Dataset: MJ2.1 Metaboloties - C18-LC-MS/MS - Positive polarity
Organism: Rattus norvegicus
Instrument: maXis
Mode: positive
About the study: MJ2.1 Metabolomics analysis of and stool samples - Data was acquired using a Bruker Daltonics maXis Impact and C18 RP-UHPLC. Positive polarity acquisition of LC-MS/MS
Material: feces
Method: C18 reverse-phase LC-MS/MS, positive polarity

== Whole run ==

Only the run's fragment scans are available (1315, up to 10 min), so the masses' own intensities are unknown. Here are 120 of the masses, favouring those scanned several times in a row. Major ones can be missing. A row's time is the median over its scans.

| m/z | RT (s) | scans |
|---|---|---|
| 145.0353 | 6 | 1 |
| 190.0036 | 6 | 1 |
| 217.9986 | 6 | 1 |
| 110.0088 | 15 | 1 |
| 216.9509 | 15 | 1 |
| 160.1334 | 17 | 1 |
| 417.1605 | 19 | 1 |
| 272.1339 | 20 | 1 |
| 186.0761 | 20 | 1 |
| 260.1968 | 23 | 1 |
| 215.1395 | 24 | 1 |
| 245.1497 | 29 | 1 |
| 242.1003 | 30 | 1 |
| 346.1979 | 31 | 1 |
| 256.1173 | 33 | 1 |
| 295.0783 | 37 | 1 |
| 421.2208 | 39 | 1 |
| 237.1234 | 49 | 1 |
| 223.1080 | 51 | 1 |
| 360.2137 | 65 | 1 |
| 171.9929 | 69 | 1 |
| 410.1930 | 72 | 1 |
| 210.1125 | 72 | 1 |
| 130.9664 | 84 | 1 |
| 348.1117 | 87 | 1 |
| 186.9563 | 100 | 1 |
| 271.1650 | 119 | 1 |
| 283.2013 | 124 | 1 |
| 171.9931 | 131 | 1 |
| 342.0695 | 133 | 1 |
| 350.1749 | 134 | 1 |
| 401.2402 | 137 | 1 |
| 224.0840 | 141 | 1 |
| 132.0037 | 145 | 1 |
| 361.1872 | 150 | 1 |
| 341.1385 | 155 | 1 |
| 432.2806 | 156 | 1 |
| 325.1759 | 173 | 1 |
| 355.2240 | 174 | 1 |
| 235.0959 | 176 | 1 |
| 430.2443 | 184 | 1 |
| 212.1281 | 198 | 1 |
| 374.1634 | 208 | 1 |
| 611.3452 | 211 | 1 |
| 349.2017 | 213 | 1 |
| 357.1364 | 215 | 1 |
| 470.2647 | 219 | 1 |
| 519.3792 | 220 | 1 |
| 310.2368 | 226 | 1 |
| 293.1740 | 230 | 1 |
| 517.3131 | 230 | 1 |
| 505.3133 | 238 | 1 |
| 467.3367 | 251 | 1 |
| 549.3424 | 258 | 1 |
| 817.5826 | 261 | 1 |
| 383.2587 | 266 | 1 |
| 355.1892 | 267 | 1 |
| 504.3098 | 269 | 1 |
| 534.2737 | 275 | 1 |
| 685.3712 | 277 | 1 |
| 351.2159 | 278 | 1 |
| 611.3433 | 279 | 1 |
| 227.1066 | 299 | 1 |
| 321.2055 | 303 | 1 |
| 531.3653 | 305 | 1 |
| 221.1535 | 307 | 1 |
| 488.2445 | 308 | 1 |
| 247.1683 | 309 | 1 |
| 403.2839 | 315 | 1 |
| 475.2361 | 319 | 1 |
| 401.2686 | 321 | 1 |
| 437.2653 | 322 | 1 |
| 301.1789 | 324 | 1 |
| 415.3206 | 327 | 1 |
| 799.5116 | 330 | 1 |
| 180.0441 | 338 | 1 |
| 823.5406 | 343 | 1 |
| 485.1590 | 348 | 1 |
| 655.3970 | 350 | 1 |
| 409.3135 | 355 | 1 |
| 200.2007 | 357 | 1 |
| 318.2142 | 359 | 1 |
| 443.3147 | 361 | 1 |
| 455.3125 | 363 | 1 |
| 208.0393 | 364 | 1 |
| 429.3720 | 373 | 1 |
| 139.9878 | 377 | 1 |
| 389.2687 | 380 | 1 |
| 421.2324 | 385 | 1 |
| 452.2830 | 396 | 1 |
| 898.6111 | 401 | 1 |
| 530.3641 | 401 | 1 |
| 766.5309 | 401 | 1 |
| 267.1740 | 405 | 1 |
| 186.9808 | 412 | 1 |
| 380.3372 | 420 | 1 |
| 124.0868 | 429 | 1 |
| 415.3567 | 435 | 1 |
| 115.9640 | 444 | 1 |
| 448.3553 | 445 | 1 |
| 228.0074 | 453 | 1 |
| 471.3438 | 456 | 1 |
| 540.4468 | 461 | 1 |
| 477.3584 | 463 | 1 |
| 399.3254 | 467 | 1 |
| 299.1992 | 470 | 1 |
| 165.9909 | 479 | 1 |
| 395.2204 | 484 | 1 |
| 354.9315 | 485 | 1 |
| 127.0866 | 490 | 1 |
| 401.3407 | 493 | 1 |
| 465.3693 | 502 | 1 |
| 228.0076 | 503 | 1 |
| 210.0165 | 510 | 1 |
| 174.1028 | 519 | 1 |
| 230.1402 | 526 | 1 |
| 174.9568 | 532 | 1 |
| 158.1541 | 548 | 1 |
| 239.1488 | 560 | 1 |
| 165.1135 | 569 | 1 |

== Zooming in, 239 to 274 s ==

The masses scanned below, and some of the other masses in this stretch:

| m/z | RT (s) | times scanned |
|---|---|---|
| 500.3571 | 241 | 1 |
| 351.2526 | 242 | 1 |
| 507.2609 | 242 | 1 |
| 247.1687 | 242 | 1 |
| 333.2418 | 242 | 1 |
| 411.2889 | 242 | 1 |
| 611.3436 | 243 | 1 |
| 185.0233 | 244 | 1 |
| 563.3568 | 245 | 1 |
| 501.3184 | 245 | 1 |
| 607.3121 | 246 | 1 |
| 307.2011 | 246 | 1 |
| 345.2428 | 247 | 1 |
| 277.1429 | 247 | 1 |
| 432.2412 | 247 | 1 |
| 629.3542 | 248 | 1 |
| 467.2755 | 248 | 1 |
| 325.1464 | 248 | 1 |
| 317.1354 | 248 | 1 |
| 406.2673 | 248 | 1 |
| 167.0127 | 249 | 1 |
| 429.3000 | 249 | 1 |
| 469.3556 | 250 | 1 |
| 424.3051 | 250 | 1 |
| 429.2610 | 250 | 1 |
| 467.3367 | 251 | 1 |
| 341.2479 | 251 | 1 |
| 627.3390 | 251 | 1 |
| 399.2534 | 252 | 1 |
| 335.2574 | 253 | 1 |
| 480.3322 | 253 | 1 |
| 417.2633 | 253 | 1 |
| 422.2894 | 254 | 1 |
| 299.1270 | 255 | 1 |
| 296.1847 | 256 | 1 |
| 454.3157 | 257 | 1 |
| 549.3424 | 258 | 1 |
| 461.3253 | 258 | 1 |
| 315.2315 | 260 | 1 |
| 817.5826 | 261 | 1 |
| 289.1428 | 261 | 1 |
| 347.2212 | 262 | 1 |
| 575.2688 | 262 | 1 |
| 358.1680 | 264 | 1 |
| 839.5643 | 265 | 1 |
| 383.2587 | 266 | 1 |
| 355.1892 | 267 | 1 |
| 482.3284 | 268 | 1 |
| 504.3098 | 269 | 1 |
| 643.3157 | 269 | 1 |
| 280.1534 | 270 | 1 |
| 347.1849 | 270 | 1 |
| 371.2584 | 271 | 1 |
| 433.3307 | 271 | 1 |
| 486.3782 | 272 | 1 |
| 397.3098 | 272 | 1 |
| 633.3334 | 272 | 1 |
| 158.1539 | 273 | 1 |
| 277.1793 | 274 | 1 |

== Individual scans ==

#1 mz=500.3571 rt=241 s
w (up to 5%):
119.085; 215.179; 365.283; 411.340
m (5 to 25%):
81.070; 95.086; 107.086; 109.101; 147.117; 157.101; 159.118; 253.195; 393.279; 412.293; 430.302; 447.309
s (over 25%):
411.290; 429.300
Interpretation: Tentatively CC(CCC(=O)C(O)C(O)CO)C1CCC2C3C(O)CC4CC(O)CCC4(C)C3CC(O)C12C or a related isomer (C27H46O7, [M+NH4]+). Class: Steroids and steroid derivatives.
Assigned peaks: 447.309: C27H43O5+ loss of 2 H2O + NH3; 429.300: C27H41O4+; 411.290: C27H39O3+; 365.283: C26H37O+; 253.195: C19H25+; 215.179: C16H23+; 159.118: C12H15+; 157.101: C12H13+; 147.117: C11H15+; 119.085: C9H11+; 109.101: C8H13+; 107.086: C8H11+; 95.086: C7H11+; 81.070: C6H9+

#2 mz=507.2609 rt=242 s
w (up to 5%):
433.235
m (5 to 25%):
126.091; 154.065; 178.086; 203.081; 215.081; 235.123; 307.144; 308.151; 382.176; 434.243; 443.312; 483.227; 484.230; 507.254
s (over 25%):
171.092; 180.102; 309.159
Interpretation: Ion formula probably C28H35N4O5+.
Assigned peaks: 434.243: C26H32N3O3+ loss of C2H3NO2; 382.176: C21H24N3O4+ loss of C7H11NO; 309.159: C19H21N2O2+ loss of C9H14N2O3; 308.151: C16H22NO5+ loss of C12H13N3; 307.144: C19H19N2O2+; 235.123: C16H15N2+; 215.081: C12H11N2O2+; 203.081: C11H11N2O2+; 180.102: C10H14NO2+; 178.086: C10H12NO2+; 171.092: C11H11N2+; 154.065: C11H8N+; 126.091: C7H12NO+

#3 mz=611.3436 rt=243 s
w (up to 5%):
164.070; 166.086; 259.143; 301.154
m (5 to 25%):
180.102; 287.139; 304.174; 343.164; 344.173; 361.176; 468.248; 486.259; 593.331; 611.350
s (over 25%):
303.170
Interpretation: Likely formula C33H46N4O7 ([M+H]+, ion C33H47N4O7+). Class: Tetrapyrroles and derivatives.
Assigned peaks: 611.350: precursor; 593.331: C33H45N4O6+ loss of H2O; 486.259: C26H36N3O6+ loss of C7H11NO; 468.248: C26H34N3O5+ loss of C7H13NO2; 361.176: C19H25N2O5+; 344.173: C19H24N2O4+•; 343.164: C19H23N2O4+; 303.170: C17H23N2O3+; 301.154: C17H21N2O3+; 287.139: C16H19N2O3+; 180.102: C10H14NO2+

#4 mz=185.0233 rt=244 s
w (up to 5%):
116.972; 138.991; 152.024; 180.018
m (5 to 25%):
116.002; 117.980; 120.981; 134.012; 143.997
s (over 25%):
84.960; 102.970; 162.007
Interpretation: Reads as calcium adduct ion (CaC5H9N2O3+).

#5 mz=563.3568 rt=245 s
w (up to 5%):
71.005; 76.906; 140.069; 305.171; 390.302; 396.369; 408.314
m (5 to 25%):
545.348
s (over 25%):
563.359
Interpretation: Ion formula probably C30H52NaO8+. A better scan would help confirm this.

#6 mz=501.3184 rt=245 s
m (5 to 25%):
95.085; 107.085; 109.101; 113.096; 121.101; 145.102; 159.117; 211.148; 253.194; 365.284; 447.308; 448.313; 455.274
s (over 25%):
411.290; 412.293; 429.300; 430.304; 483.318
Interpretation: Fragments with one fitting formula: 159.117 C12H15+, 145.102 C11H13+, 121.101 C9H13+, 109.101 C8H13+, 107.085 C8H11+, 95.085 C7H11+. Candidate ion formulas, none certain: C28H46NaO6+, score 0.22. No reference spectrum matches.

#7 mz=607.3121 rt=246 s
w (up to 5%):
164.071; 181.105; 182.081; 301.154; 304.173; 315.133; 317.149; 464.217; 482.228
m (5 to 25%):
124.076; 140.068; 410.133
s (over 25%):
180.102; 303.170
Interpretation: Ion formula probably C33H43N4O7+. Class: Tetrapyrroles and derivatives.
Assigned peaks: 482.228: C26H32N3O6+ loss of C7H11NO; 410.133: C21H20N3O6+ loss of C12H23NO; 303.170: C17H23N2O3+; 180.102: C10H14NO2+; 124.076: C7H10NO+

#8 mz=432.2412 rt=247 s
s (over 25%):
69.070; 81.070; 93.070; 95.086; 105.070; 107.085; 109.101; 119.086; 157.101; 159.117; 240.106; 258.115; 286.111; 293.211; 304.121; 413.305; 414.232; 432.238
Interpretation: Neutral losses: H2O to 414.232. Candidate ion formulas, none certain: C21H38NO6S+, score 0.89. If right, neutral C21H37NO6S, [M+H]+. Under C21H38NO6S+: peaks explained: 414.232 C21H36NO5S+, 304.121 C13H22NO5S+, 293.211 C18H29O3+, 286.111 C13H20NO4S+, 258.115 C12H20NO3S+, 240.106 C12H18NO2S+, 159.117 C12H15+, 157.101 C12H13+, 119.086 C9H11+, 109.101 C8H13+, 107.085 C8H11+, 105.070 C8H9+, 95.086 C7H11+, 93.070 C7H9+, 81.070 C6H9+, 69.070 C5H9+. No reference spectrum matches.

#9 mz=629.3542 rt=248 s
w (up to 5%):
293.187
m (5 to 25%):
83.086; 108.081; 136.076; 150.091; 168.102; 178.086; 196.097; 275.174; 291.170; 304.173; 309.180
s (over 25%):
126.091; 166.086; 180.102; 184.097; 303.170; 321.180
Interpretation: Ion formula probably C33H49N4O8+.
Assigned peaks: 321.180: C17H25N2O4+; 309.180: C16H25N2O4+; 303.170: C17H23N2O3+; 291.170: C16H23N2O3+; 196.097: C10H14NO3+; 184.097: C9H14NO3+; 180.102: C10H14NO2+; 178.086: C10H12NO2+; 168.102: C9H14NO2+; 166.086: C9H12NO2+; 150.091: C9H12NO+; 136.076: C8H10NO+; 126.091: C7H12NO+; 108.081: C7H10N+; 83.086: C6H11+

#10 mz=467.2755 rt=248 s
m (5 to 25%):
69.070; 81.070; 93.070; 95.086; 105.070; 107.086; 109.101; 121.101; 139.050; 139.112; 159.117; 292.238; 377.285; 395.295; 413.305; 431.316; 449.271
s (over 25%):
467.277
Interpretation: Fragments with one fitting formula: 159.117 C12H15+, 139.112 C9H15O+, 139.050 C6H7N2O2+, 121.101 C9H13+, 109.101 C8H13+, 107.086 C8H11+, 105.070 C8H9+, 95.086 C7H11+, 93.070 C7H9+, 81.070 C6H9+, 69.070 C5H9+. No confident formula. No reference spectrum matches.

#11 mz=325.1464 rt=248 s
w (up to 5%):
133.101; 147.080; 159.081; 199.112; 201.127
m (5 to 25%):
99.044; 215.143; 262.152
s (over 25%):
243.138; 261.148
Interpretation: Candidate ion formulas, none certain: C17H25O4S+, score 0.69. If right, neutral C17H24O4S, [M+H]+. Under C17H25O4S+: fragment formulas: 261.148 C16H21O3+, 243.138 C16H19O2+, 215.143 C15H19O+, 199.112 C14H15O+, 147.080 C10H11O+, 99.044 C5H7O2+. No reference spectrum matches.

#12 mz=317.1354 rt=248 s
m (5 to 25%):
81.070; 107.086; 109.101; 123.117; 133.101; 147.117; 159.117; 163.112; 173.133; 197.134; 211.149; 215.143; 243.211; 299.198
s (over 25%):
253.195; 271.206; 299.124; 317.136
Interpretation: Likely formula C16H22O5 ([M+Na]+, ion C16H22NaO5+).
Assigned peaks: 317.136: precursor; 299.124: C16H20NaO4+ loss of H2O; 215.143: C15H19O+ loss of CH3NaO4; 173.133: C13H17+ loss of C3H5NaO5; 163.112: C11H15O+ loss of C5H7NaO4; 159.117: C12H15+ loss of C4H7NaO5; 147.117: C11H15+ loss of C5H7NaO5; 133.101: C10H13+ loss of C6H9NaO5; 123.117: C9H15+ loss of C7H7NaO5; 109.101: C8H13+; 107.086: C8H11+; 81.070: C6H9+

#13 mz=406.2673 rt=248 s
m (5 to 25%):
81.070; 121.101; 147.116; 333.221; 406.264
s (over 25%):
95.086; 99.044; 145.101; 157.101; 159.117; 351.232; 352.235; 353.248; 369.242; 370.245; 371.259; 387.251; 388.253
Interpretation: Likely formula C24H36O5 ([M+H]+, ion C24H37O5+). Class: Steroids and steroid derivatives. What was isolated is the M+1 isotope of that ion.

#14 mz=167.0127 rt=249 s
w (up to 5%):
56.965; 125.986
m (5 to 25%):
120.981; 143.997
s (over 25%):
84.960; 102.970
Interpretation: Likely inorganic or metal-containing ion.

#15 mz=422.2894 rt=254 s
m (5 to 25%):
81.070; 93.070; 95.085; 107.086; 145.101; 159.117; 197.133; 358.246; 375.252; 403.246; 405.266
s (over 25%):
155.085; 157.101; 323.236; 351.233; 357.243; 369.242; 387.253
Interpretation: Likely formula C24H36O5 ([M+NH4]+, ion C24H40NO5+). Class: Steroids and steroid derivatives.
Assigned peaks: 405.266: C24H37O5+ loss of NH3; 387.253: C24H35O4+ loss of H2O + NH3; 375.252: C23H35O4+ loss of CH5NO; 369.242: C24H33O3+ loss of 2 H2O + NH3; 357.243: C23H33O3+; 351.233: C24H31O2+; 323.236: C23H31O+; 197.133: C15H17+; 159.117: C12H15+; 157.101: C12H13+; 155.085: C12H11+; 145.101: C11H13+; 107.086: C8H11+; 95.085: C7H11+; 93.070: C7H9+; 81.070: C6H9+

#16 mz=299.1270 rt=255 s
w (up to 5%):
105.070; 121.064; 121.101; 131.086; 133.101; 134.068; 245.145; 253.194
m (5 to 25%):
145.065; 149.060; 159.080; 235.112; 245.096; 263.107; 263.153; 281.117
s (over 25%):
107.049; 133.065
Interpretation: C18H18O4, seen as [M+H]+. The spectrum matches Enterolactone, O=C1OCC(Cc2cccc(O)c2)C1Cc1cccc(O)c1 (MSI level 2). Belongs to Furanoid lignans.
Assigned peaks: 281.117: C18H17O3+ loss of H2O; 263.107: C18H15O2+ loss of 2 H2O; 245.096: C18H13O+ loss of 3 H2O; 235.112: C17H15O+ loss of CH2O2 + H2O; 159.080: C11H11O+ loss of C7H8O3; 149.060: C9H9O2+ loss of C9H10O2; 145.065: C10H9O+ loss of C8H10O3; 133.065: C9H9O+ loss of C9H10O3; 121.064: C8H9O+ loss of C10H10O3; 107.049: C7H7O+ (piece *Cc1cccc(O)c1); 105.070: C8H9+ loss of C10H10O4

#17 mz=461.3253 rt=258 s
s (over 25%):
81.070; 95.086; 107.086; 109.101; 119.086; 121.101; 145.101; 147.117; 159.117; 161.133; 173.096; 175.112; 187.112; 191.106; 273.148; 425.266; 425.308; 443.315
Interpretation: Ion formula probably C28H45O5+.
Assigned peaks: 443.315: C28H43O4+ loss of H2O; 273.148: C17H21O3+ loss of C11H24O2; 191.106: C12H15O2+; 187.112: C13H15O+; 175.112: C12H15O+; 173.096: C12H13O+; 161.133: C12H17+; 159.117: C12H15+; 147.117: C11H15+; 145.101: C11H13+; 121.101: C9H13+; 119.086: C9H11+; 109.101: C8H13+; 107.086: C8H11+; 95.086: C7H11+; 81.070: C6H9+

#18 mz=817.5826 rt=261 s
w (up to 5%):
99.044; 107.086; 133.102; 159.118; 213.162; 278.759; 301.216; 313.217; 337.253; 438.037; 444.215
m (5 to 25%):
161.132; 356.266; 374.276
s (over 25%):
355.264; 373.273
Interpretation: Composition C48H81O10+; not identified further. Class: Steroids and steroid derivatives.
Assigned peaks: 373.273: C24H37O3+; 355.264: C24H35O2+; 337.253: C24H33O+; 161.132: C12H17+; 159.118: C12H15+

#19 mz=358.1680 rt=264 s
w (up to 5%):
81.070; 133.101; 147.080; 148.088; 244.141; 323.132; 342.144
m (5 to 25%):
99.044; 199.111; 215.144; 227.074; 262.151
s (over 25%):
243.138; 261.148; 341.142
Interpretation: Composition C17H28NO5S+; not identified further.
Assigned peaks: 341.142: C17H25O5S+ loss of NH3; 261.148: C16H21O3+; 243.138: C16H19O2+; 227.074: C11H15O3S+ loss of C6H13NO2; 215.144: C15H19O+; 199.111: C14H15O+; 99.044: C5H7O2+

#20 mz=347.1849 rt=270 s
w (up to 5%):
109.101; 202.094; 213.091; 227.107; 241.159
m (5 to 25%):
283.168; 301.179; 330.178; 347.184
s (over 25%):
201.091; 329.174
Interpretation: Likely formula C20H26O5 ([M+H]+, ion C20H27O5+). Class: Prenol lipids.
Assigned peaks: 347.184: precursor; 329.174: C20H25O4+ loss of H2O; 301.179: C19H25O3+ loss of CH2O2; 283.168: C19H23O2+ loss of CH2O2 + H2O; 227.107: C15H15O2+ loss of C5H12O3; 201.091: C13H13O2+ loss of C7H14O3; 109.101: C8H13+

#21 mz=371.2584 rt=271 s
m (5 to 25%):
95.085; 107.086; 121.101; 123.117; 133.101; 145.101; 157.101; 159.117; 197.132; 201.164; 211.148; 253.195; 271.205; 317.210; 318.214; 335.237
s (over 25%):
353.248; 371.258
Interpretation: Composition C24H35O3+; not identified further. Class: Steroids and steroid derivatives.
Assigned peaks: 371.258: precursor; 353.248: C24H33O2+ loss of H2O; 335.237: C24H31O+ loss of 2 H2O; 317.210: C20H29O3+ loss of C4H6; 271.205: C19H27O+ loss of C5H8O2; 253.195: C19H25+ loss of C5H10O3; 211.148: C16H19+ loss of C8H16O3; 201.164: C15H21+ loss of C9H14O3; 197.132: C15H17+ loss of C9H18O3; 159.117: C12H15+; 157.101: C12H13+; 145.101: C11H13+; 133.101: C10H13+; 123.117: C9H15+; 121.101: C9H13+; 107.086: C8H11+; 95.085: C7H11+

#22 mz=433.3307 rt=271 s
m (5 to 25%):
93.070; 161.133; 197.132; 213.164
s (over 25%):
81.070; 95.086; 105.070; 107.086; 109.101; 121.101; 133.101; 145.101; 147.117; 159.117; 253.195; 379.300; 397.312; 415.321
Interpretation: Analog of cholestan-6-oxo-3,5-diol (LMST01010126) (CC(C)CCCC(C)C1CCC2C3CC(=O)C4(O)CC(O)CCC4(C)C3CCC12C); mass difference +13.9793, +O -H2. 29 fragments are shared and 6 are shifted. Formula C27H44O4, [M+H]+. Suggests CH2 oxidized to a carbonyl. Treat the relationship as a lead only.
Assigned peaks: 415.321: C27H43O3+ loss of H2O; 397.312: C27H41O2+ loss of 2 H2O; 379.300: C27H39O+ loss of 3 H2O; 197.132: C15H17+; 161.133: C12H17+; 159.117: C12H15+; 147.117: C11H15+; 145.101: C11H13+; 133.101: C10H13+; 121.101: C9H13+; 109.101: C8H13+; 107.086: C8H11+; 105.070: C8H9+; 95.086: C7H11+; 93.070: C7H9+; 81.070: C6H9+

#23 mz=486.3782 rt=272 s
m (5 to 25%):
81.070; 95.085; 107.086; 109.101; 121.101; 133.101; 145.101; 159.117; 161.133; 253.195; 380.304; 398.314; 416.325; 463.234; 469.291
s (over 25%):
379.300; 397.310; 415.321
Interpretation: Likely formula C27H48O6 ([M+NH4]+, ion C27H52NO6+). Class: Steroids and steroid derivatives.
Assigned peaks: 415.321: C27H43O3+; 397.310: C27H41O2+; 253.195: C19H25+; 161.133: C12H17+; 159.117: C12H15+; 145.101: C11H13+; 133.101: C10H13+; 121.101: C9H13+; 109.101: C8H13+; 107.086: C8H11+; 95.085: C7H11+; 81.070: C6H9+

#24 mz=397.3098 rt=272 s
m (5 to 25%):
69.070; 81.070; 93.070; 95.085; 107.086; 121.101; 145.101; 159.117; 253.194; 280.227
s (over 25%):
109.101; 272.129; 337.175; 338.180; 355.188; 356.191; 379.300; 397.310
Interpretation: Comes out with scan 22, and the two masses fit one molecule, C27H44O4, as [M+H]+ there and [M+H-2H2O]+ here. The ion is then C27H41O2+.
Candidates, with the chance of each: Calcitetrol, C=C1C(=CC=C2CCCC3(C)C2CCC3C(C)CCC(O)C(C)(C)O)CC(O)CC1O as [M+H-2H2O]+ (0.11); C=C1CCC(O)CC1=CC=C1CCCC2(C)C(C(C)CC=CC(C)(C)O)=CCC12 as [M+H]+ (0.10); 3beta-HYDROXYISOALLOSPIROST-9(11)-ENE, CC1CCC2(OC1)OC1CC3C4CCC5CC(O)CCC5(C)C4=CCC3(C)C1C2C as [M+H-H2O]+ (0.06); C=C1CCC(O)CC1=CC=C1CCCC2(C)C1CCC2C(C)CC#CC(C)(C)O as [M+H]+ (0.05); not listed (0.68)
Assigned peaks: 397.310: precursor; 379.300: C27H39O+ loss of H2O; 253.194: C19H25+ loss of C8H16O2; 159.117: C12H15+; 145.101: C11H13+; 121.101: C9H13+; 109.101: C8H13+; 107.086: C8H11+; 95.085: C7H11+; 93.070: C7H9+; 81.070: C6H9+; 69.070: C5H9+

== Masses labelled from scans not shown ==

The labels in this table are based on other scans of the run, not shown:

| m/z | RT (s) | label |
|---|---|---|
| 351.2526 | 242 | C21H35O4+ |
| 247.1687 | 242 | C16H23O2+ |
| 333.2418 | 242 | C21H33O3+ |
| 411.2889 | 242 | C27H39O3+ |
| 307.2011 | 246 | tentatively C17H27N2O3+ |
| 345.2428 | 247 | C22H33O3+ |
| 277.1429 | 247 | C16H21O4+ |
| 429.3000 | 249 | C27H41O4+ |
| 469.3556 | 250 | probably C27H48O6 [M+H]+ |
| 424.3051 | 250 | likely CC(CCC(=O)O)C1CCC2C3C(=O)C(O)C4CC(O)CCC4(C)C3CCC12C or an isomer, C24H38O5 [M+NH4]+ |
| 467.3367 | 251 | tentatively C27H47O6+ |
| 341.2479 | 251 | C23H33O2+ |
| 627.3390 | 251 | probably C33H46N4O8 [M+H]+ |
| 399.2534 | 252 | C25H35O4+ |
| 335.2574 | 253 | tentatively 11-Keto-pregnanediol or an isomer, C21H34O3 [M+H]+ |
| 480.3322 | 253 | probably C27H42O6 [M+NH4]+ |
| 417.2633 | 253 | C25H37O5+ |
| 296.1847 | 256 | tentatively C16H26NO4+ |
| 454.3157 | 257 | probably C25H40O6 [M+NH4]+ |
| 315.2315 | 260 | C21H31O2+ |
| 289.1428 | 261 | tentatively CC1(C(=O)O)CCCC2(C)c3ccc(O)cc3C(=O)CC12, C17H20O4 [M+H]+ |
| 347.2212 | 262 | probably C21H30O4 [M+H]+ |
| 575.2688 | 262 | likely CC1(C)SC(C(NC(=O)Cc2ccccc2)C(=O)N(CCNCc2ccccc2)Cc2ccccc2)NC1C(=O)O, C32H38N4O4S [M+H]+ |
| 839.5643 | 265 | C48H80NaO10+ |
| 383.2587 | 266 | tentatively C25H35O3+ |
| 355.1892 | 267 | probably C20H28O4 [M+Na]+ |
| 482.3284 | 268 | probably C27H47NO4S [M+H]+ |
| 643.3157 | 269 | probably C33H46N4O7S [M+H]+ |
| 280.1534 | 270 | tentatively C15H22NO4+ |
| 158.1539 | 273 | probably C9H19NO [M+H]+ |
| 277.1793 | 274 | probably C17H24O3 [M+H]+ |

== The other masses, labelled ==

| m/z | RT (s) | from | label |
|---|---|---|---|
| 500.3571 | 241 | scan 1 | tentatively CC(CCC(=O)C(O)C(O)CO)C1CCC2C3C(O)CC4CC(O)CCC4(C)C3CC(O)C12C or an isomer, C27H46O7 [M+NH4]+ |
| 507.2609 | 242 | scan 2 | tentatively C28H35N4O5+ |
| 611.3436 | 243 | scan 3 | probably C33H46N4O7 [M+H]+ |
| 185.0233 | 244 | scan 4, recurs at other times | probably a calcium adduct ion (perhaps background, or a peak's tail) |
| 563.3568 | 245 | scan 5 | tentatively C30H52NaO8+ |
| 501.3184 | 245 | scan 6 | not assigned |
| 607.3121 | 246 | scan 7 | tentatively C33H43N4O7+ |
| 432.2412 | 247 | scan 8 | not assigned |
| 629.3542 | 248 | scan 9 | tentatively C33H49N4O8+ |
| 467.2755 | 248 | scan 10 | not assigned |
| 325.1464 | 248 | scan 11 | not assigned |
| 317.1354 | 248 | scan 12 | probably C16H22O5 [M+Na]+ |
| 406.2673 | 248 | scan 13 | perhaps an isotope peak of C24H37O5+ |
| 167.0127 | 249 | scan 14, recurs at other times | probably an inorganic or metal-containing ion (perhaps background, or a peak's tail) |
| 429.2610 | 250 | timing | probably [M+Na]+ of the molecule that gives 424.3051 (C24H38O5) |
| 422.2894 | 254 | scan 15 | probably C24H36O5 [M+NH4]+ |
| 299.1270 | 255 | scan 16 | putatively Enterolactone, C18H18O4 [M+H]+ |
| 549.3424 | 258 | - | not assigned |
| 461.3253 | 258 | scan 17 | tentatively C28H45O5+ |
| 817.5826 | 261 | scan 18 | C48H81O10+ |
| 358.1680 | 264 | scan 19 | C17H28NO5S+ |
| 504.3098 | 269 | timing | probably [M+Na]+ of the molecule that gives 482.3284 (C27H47NO4S) |
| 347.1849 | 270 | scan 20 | probably C20H26O5 [M+H]+ |
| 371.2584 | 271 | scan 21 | C24H35O3+ |
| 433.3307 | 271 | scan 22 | probably C27H44O4 [M+H]+ |
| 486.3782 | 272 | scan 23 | probably C27H48O6 [M+NH4]+ |
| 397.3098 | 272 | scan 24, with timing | probably [M+H-2H2O]+ of the molecule that gives 433.3307 (C27H44O4) |
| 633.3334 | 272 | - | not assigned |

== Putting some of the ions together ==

- At 250 s, 2 masses probably come from one molecule, likely CC(CCC(=O)O)C1CCC2C3C(=O)C(O)C4CC(O)CCC4(C)C3CCC12C or an isomer (C24H38O5): 424.3051 [M+NH4]+ and 429.2610 [M+Na]+.
- At 268 s, 2 masses probably come from one molecule, C27H47NO4S: 482.3284 [M+H]+ and 504.3098 [M+Na]+.
- At 271 s, 2 masses probably come from one molecule, C27H44O4: 433.3307 [M+H]+ and 397.3098 [M+H-2H2O]+.